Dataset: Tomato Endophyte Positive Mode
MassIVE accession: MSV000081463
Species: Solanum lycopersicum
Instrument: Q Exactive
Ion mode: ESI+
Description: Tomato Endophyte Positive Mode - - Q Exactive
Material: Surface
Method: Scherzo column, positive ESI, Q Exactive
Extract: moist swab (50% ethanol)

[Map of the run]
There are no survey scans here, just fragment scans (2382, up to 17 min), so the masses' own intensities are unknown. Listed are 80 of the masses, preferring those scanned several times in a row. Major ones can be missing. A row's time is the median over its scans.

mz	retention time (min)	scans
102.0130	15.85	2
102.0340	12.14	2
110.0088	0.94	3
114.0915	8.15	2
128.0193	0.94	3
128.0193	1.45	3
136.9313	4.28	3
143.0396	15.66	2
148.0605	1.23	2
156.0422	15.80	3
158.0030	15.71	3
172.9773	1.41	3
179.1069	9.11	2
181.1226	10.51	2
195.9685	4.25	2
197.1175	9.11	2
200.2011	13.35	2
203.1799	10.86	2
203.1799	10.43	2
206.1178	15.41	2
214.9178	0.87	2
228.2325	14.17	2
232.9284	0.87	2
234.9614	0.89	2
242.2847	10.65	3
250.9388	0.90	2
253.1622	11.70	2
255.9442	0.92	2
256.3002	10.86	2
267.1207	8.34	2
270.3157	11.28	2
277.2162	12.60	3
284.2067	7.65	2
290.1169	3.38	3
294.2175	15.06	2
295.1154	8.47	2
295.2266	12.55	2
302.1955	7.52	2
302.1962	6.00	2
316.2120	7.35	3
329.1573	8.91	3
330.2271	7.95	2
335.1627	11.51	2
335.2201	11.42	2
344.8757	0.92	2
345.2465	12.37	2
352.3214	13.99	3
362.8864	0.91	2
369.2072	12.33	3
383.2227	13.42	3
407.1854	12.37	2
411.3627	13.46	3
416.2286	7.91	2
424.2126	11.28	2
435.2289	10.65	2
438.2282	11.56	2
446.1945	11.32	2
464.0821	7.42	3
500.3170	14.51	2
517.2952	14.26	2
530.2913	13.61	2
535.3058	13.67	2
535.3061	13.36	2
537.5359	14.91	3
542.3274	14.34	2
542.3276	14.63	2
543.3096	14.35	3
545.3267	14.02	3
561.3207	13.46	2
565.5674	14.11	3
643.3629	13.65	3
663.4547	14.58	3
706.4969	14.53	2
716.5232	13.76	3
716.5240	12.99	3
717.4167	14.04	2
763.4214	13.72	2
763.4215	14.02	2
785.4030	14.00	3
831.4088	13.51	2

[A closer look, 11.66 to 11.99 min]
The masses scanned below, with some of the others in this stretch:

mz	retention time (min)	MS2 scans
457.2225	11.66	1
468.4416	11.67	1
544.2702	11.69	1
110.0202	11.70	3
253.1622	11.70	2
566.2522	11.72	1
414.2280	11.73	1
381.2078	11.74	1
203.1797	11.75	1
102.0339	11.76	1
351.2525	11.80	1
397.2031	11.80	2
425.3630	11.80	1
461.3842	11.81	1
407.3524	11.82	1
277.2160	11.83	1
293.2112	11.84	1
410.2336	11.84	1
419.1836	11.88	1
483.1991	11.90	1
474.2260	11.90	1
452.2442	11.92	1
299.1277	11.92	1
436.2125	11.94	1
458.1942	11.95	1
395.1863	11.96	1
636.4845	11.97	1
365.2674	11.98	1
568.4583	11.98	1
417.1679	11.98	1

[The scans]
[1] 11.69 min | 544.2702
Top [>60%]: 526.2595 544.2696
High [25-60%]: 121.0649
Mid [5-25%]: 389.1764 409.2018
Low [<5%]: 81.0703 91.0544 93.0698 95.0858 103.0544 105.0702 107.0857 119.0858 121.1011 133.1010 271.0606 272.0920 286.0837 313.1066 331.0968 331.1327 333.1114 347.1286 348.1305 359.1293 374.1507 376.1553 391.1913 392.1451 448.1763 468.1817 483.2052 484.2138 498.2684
Ion formula probably C33H38NO6+.
Fragment ions: 544.2696 precursor | 526.2595 C33H36NO5+ loss of H2O | 409.2018 C25H29O5+ loss of C8H9NO | 389.1764 C25H25O4+ loss of C8H13NO2 | 121.0649 C8H9O+ | 93.0698 C7H9+

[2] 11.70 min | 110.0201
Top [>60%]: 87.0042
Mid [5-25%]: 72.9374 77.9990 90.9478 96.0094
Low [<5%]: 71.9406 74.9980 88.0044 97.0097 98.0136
Likely inorganic or metal-containing ion.

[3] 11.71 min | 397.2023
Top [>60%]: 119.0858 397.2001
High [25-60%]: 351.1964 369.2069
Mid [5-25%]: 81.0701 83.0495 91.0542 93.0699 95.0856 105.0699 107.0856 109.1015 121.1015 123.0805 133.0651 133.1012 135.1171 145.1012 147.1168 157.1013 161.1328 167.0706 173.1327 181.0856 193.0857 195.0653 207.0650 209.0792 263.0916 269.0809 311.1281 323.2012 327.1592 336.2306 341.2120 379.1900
Ion formula probably C24H29O5+.
Fragment ions: 397.2001 precursor | 379.1900 C24H27O4+ loss of H2O | 369.2069 C23H29O4+ loss of CO | 351.1964 C23H27O3+ loss of CH2O2 | 341.2120 C22H29O3+ loss of C2O2 | 327.1592 C20H23O4+ loss of C4H6O | 323.2012 C22H27O2+ loss of C2H2O3 | 311.1281 C19H19O4+ loss of C5H10O | 269.0809 C16H13O4+ loss of C8H16O | 263.0916 C14H15O5+ loss of C10H14 | 207.0650 C11H11O4+ loss of C13H18O | 195.0653 C10H11O4+ | 193.0857 C11H13O3+ | 181.0856 C10H13O3+ | 173.1327 C13H17+ | 167.0706 C9H11O3+ | 161.1328 C12H17+ | 157.1013 C12H13+ | 147.1168 C11H15+ | 145.1012 C11H13+ | 135.1171 C10H15+ | 133.1012 C10H13+ | 133.0651 C9H9O+ | 123.0805 C8H11O+ | 121.1015 C9H13+ | 119.0858 C9H11+ | 109.1015 C8H13+ | 107.0856 C8H11+ | 105.0699 C8H9+ | 95.0856 C7H11+ | 93.0699 C7H9+ | 91.0542 C7H7+ | 83.0495 C5H7O+ | 81.0701 C6H9+

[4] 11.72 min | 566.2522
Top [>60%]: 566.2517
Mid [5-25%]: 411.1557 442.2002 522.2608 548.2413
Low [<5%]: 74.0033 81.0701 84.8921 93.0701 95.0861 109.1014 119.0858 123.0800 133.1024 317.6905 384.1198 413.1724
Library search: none. Formula candidates: C28H41NO9P+ 0.74; C33H37NNaO6+ 0.08. If right, neutral C28H40NO9P, [M+H]+. If C28H41NO9P+: fragments: 548.2413 C28H39NO8P+, 522.2608 C27H41NO7P+, 442.2002 C21H33NO7P+, 413.1724 C20H30O7P+, 411.1557 C20H28O7P+, 384.1198 C17H23NO7P+, 123.0800 C8H11O+, 119.0858 C9H11+, 109.1014 C8H13+, 93.0701 C7H9+, 81.0701 C6H9+. Mass differences fit H2O to 548.2413, CO2 to 522.2608.

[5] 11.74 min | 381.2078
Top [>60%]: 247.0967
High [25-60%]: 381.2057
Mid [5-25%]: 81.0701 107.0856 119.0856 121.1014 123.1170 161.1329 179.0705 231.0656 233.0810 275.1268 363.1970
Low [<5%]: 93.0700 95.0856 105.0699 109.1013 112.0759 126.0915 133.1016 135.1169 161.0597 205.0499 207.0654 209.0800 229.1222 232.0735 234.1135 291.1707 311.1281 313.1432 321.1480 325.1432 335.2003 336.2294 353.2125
Likely metal adduct ion.

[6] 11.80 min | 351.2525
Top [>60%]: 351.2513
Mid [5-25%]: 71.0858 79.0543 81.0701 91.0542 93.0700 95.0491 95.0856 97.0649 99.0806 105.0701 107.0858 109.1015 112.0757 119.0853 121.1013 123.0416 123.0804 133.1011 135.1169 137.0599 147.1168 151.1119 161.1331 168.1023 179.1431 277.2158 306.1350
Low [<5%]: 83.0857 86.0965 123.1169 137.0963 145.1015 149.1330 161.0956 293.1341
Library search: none. Formula: undetermined. Fragments with one fitting formula: 161.1331 C12H17+, 149.1330 C11H17+, 147.1168 C11H15+, 145.1015 C11H13+, 135.1169 C10H15+, 133.1011 C10H13+, 123.1169 C9H15+, 121.1013 C9H13+, 119.0853 C9H11+, 109.1015 C8H13+, 107.0858 C8H11+, 105.0701 C8H9+, 95.0856 C7H11+, 93.0700 C7H9+, 91.0542 C7H7+, 86.0965 C5H12N+, 83.0857 C6H11+, 81.0701 C6H9+, 79.0543 C6H7+, 71.0858 C5H11+. Possible markers: 91.0542 (benzyl or tropylium), 86.0965 (leucine or isoleucine immonium).

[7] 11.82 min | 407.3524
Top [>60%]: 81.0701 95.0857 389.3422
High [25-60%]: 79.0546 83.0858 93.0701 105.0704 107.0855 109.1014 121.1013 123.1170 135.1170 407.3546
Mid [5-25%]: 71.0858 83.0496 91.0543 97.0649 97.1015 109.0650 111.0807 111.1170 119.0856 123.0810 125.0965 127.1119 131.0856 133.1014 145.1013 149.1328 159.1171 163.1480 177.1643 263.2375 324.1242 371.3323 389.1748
Composition C26H47O3+; not identified further.
Fragment ions: 407.3546 precursor | 389.3422 C26H45O2+ loss of H2O | 371.3323 C26H43O+ loss of 2 H2O | 263.2375 C18H31O+ loss of C8H16O2 | 177.1643 C13H21+ | 163.1480 C12H19+ | 159.1171 C12H15+ | 149.1328 C11H17+ | 145.1013 C11H13+ | 135.1170 C10H15+ | 133.1014 C10H13+ | 131.0856 C10H11+ | 127.1119 C8H15O+ | 125.0965 C8H13O+ | 123.1170 C9H15+ | 123.0810 C8H11O+ | 121.1013 C9H13+ | 119.0856 C9H11+ | 111.1170 C8H15+ | 111.0807 C7H11O+ | 109.1014 C8H13+ | 109.0650 C7H9O+ | 107.0855 C8H11+ | 105.0704 C8H9+ | 97.1015 C7H13+ | 97.0649 C6H9O+ | 95.0857 C7H11+ | 93.0701 C7H9+ | 91.0543 C7H7+ | 83.0858 C6H11+ | 83.0496 C5H7O+ | 81.0701 C6H9+ | 79.0546 C6H7+ | 71.0858 C5H11+

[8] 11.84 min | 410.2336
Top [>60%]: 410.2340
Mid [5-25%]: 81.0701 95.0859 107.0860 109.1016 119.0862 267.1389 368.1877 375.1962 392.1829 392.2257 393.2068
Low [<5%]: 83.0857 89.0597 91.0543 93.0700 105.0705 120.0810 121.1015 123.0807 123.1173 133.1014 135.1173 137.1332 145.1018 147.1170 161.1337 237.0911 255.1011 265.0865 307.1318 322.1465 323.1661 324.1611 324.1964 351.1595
Ion formula probably C25H32NO4+.
Fragment ions: 410.2340 precursor | 393.2068 C25H29O4+ loss of NH3 | 375.1962 C25H27O3+ loss of H2O + NH3 | 368.1877 C22H26NO4+ loss of C3H6 | 351.1595 C22H23O4+ loss of C3H9N | 324.1964 C21H26NO2+ loss of C4H6O2 | 324.1611 C20H22NO3+ loss of C5H10O | 323.1661 C21H23O3+ loss of C4H9NO | 307.1318 C20H19O3+ loss of C5H13NO | 267.1389 C18H19O2+ loss of C7H13NO2 | 265.0865 C17H13O3+ loss of C8H19NO | 255.1011 C16H15O3+ loss of C9H17NO | 237.0911 C16H13O2+ loss of C9H19NO2 | 161.1337 C12H17+ | 147.1170 C11H15+ | 145.1018 C11H13+ | 137.1332 C10H17+ | 135.1173 C10H15+ | 133.1014 C10H13+ | 123.1173 C9H15+ | 123.0807 C8H11O+ | 121.1015 C9H13+ | 120.0810 C8H10N+ | 119.0862 C9H11+ | 109.1016 C8H13+ | 107.0860 C8H11+ | 105.0705 C8H9+ | 95.0859 C7H11+ | 93.0700 C7H9+ | 91.0543 C7H7+ | 83.0857 C6H11+ | 81.0701 C6H9+

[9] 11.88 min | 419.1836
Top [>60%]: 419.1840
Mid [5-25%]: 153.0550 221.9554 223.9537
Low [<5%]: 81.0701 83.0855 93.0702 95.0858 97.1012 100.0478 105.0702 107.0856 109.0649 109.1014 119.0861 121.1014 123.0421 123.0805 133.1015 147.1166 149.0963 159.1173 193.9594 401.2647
Ion formula probably C24H28NaO5+. This ion alone may not settle the call.

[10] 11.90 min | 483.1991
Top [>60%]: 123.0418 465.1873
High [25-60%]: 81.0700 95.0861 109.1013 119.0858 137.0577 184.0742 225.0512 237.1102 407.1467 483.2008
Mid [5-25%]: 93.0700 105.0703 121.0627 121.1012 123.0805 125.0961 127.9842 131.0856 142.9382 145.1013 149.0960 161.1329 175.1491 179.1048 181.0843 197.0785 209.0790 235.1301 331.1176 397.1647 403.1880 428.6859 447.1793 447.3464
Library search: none. Formula: undetermined. Mass differences fit H2O to 465.1873, 2 H2O to 447.1793. Fragments with one fitting formula: 161.1329 C12H17+, 145.1013 C11H13+, 131.0856 C10H11+, 121.1012 C9H13+, 119.0858 C9H11+, 109.1013 C8H13+, 105.0703 C8H9+, 95.0861 C7H11+, 93.0700 C7H9+, 81.0700 C6H9+.

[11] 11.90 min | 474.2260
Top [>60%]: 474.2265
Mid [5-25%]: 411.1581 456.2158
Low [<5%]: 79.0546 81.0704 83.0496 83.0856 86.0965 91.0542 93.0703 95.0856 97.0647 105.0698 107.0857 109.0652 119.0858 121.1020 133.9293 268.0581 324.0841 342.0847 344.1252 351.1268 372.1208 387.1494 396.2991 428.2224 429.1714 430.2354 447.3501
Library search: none. Formula candidates: C22H37NO8P+ 0.76; C27H33NNaO5+ 0.17. If right, neutral C22H36NO8P, [M+H]+. If C22H37NO8P+: fragments: 456.2158 C22H35NO7P+, 430.2354 C21H37NO6P+, 428.2224 C21H35NO6P+, 411.1581 C20H28O7P+, 372.1208 C16H23NO7P+, 344.1252 C15H23NO6P+, 324.0841 C11H19NO8P+, 268.0581 C8H15NO7P+, 121.1020 C9H13+, 119.0858 C9H11+, 109.0652 C7H9O+, 107.0857 C8H11+, 105.0698 C8H9+, 97.0647 C6H9O+, 95.0856 C7H11+, 93.0703 C7H9+, 86.0965 C5H12N+, 83.0496 C5H7O+, 79.0546 C6H7+. Mass differences fit H2O to 456.2158, CO2 to 430.2354, CH2O2 to 428.2224.

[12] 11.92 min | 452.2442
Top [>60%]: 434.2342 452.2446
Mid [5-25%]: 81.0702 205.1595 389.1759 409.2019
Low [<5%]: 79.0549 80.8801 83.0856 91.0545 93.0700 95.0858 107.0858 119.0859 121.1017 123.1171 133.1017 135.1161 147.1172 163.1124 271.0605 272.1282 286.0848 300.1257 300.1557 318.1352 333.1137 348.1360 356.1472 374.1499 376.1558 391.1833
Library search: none. Formula candidates: C27H34NO5+ 0.74. If C27H34NO5+: assigned product ions: 434.2342 C27H32NO4+, 409.2019 C25H29O5+, 389.1759 C25H25O4+, 205.1595 C14H21O+, 163.1124 C11H15O+, 133.1017 C10H13+, 81.0702 C6H9+. Mass differences fit H2O to 434.2342.

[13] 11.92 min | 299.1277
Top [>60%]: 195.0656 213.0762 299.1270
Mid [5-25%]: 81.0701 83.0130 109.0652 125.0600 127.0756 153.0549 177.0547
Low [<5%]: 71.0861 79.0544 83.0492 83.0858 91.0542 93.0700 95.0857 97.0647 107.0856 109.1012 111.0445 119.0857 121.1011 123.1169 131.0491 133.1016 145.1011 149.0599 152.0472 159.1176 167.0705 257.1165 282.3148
C18H19O4+; most likely C18H18O4 as [M+H]+. No structure assigned.
Fragment ions: 299.1270 precursor | 195.0656 C10H11O4+ loss of C8H8 | 177.0547 C10H9O3+ loss of C8H10O | 167.0705 C9H11O3+ loss of C9H8O | 153.0549 C8H9O3+ loss of C10H10O | 149.0599 C9H9O2+ loss of C9H10O2 | 127.0756 C7H11O2+ loss of C11H8O2 | 125.0600 C7H9O2+ loss of C11H10O2 | 109.0652 C7H9O+ loss of C11H10O3 | 95.0857 C7H11+ | 83.0130 C4H3O2+ | 81.0701 C6H9+
Chance of each structure for C18H18O4 [M+H]+: CC1=C(O)C(C)(C)C2=C(C(=O)CC(c3ccccc3)O2)C1=O: 24% | CC1=C(O)C(C)(C)C(=O)C2=C1OC(c1ccccc1)CC2=O: 10% | CC1C(=O)C(C(=O)C=Cc2ccccc2)C(=O)C(C)(C)C1=O: 7% | something else: 59%

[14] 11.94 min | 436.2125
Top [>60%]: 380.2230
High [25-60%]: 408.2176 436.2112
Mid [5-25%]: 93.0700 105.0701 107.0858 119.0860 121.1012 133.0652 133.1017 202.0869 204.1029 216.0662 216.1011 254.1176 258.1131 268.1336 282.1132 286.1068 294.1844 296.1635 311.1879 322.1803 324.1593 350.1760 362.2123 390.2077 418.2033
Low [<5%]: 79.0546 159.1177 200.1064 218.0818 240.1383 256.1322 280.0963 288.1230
Composition C26H30NO5+; not identified further.
Fragment ions: 436.2112 precursor | 418.2033 C26H28NO4+ loss of H2O | 408.2176 C25H30NO4+ loss of CO | 390.2077 C25H28NO3+ loss of CH2O2 | 380.2230 C24H30NO3+ loss of C2O2 | 362.2123 C24H28NO2+ loss of C2H2O3 | 350.1760 C22H24NO3+ loss of C4H6O2 | 324.1593 C20H22NO3+ loss of C6H8O2 | 322.1803 C21H24NO2+ loss of C5H6O3 | 311.1879 C20H25NO2+• | 296.1635 C19H22NO2+ loss of C7H8O3 | 294.1844 C20H24NO+ loss of C6H6O4 | 286.1068 C16H16NO4+ loss of C10H14O | 282.1132 C17H16NO3+ loss of C9H14O2 | 268.1336 C17H18NO2+ loss of C9H12O3 | 258.1131 C15H16NO3+ loss of C11H14O2 | 256.1322 C16H18NO2+ loss of C10H12O3 | 254.1176 C16H16NO2+ loss of C10H14O3 | 218.0818 C12H12NO3+ | 216.1011 C13H14NO2+ | 216.0662 C12H10NO3+ | 204.1029 C12H14NO2+ | 202.0869 C12H12NO2+ | 200.1064 C13H14NO+ | 159.1177 C12H15+ | 133.1017 C10H13+ | 133.0652 C9H9O+ | 121.1012 C9H13+ | 119.0860 C9H11+ | 107.0858 C8H11+ | 105.0701 C8H9+ | 93.0700 C7H9+ | 79.0546 C6H7+

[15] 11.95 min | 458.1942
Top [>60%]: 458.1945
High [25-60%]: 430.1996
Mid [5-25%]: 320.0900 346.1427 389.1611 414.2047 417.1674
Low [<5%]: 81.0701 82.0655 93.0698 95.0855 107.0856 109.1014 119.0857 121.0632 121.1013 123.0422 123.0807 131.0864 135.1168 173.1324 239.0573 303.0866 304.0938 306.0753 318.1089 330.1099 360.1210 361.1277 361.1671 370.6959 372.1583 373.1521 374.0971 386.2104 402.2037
Composition C26H29NNaO5+; not identified further. This ion alone may not settle the call.
Fragment ions: 458.1945 precursor | 430.1996 C25H29NNaO4+ loss of CO | 417.1674 C24H26NaO5+ loss of C2H3N | 414.2047 C25H29NNaO3+ loss of CO2 | 320.0900 C17H15NNaO4+ loss of C9H14O | 121.1013 C9H13+ | 119.0857 C9H11+ | 109.1014 C8H13+ | 95.0855 C7H11+ | 82.0655 C5H8N+ | 81.0701 C6H9+

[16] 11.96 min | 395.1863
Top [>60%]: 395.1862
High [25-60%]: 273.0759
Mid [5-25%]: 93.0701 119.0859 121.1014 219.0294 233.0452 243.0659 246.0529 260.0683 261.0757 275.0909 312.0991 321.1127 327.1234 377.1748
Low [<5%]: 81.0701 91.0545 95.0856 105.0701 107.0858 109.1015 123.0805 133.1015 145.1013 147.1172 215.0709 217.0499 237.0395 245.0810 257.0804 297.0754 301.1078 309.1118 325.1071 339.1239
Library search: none. Formula candidates: C24H27O5+ 0.90. If C24H27O5+: assigned ions: 377.1748 C24H25O4+, 339.1239 C20H19O5+, 327.1234 C19H19O5+, 325.1071 C19H17O5+, 321.1127 C20H17O4+, 309.1118 C19H17O4+, 301.1078 C17H17O5+, 297.0754 C17H13O5+, 275.0909 C15H15O5+, 273.0759 C15H13O5+, 261.0757 C14H13O5+, 257.0804 C15H13O4+, 245.0810 C14H13O4+, 243.0659 C14H11O4+, 233.0452 C12H9O5+, 219.0294 C11H7O5+, 217.0499 C12H9O4+, 215.0709 C13H11O3+, 147.1172 C11H15+, 145.1013 C11H13+, 133.1015 C10H13+, 123.0805 C8H11O+, 121.1014 C9H13+, 119.0859 C9H11+, 109.1015 C8H13+, 107.0858 C8H11+, 105.0701 C8H9+, 95.0856 C7H11+, 93.0701 C7H9+, 91.0545 C7H7+, 81.0701 C6H9+. Mass differences fit H2O to 377.1748, C4H8 to 339.1239, C5H8 to 327.1234.

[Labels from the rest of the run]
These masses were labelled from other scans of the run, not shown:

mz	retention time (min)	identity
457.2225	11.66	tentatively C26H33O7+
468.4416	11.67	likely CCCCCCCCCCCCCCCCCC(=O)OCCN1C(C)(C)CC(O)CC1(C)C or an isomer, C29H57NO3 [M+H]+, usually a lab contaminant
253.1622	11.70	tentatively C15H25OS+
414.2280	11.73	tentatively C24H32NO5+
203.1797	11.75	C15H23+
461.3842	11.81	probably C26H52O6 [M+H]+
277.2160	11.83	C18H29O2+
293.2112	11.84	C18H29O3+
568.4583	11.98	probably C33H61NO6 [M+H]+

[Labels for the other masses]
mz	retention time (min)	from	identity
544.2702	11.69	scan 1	tentatively C33H38NO6+
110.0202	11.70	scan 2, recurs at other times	probably an inorganic or metal-containing ion (perhaps background, or a peak's tail)
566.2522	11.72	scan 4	unknown
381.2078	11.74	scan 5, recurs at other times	probably a metal adduct ion (perhaps background, or a peak's tail)
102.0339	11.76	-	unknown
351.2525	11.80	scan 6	unknown
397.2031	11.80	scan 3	tentatively C24H29O5+
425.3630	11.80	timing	probably [M+H-2H2O]+ of the molecule that gives 461.3842 (C26H52O6)
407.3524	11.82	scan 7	C26H47O3+
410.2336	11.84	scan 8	tentatively C25H32NO4+
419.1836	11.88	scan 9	tentatively C24H28NaO5+
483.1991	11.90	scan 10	unknown
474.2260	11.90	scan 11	unknown
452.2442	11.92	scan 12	unknown
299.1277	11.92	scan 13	probably C18H18O4 [M+H]+
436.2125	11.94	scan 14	C26H30NO5+
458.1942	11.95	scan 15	probably C26H29NNaO5+
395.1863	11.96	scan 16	unknown
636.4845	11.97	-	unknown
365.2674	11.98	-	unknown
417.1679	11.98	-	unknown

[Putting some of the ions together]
- At 11.81 min, 2 masses probably come from one molecule, C26H52O6: 461.3842 [M+H]+ and 425.3630 [M+H-2H2O]+.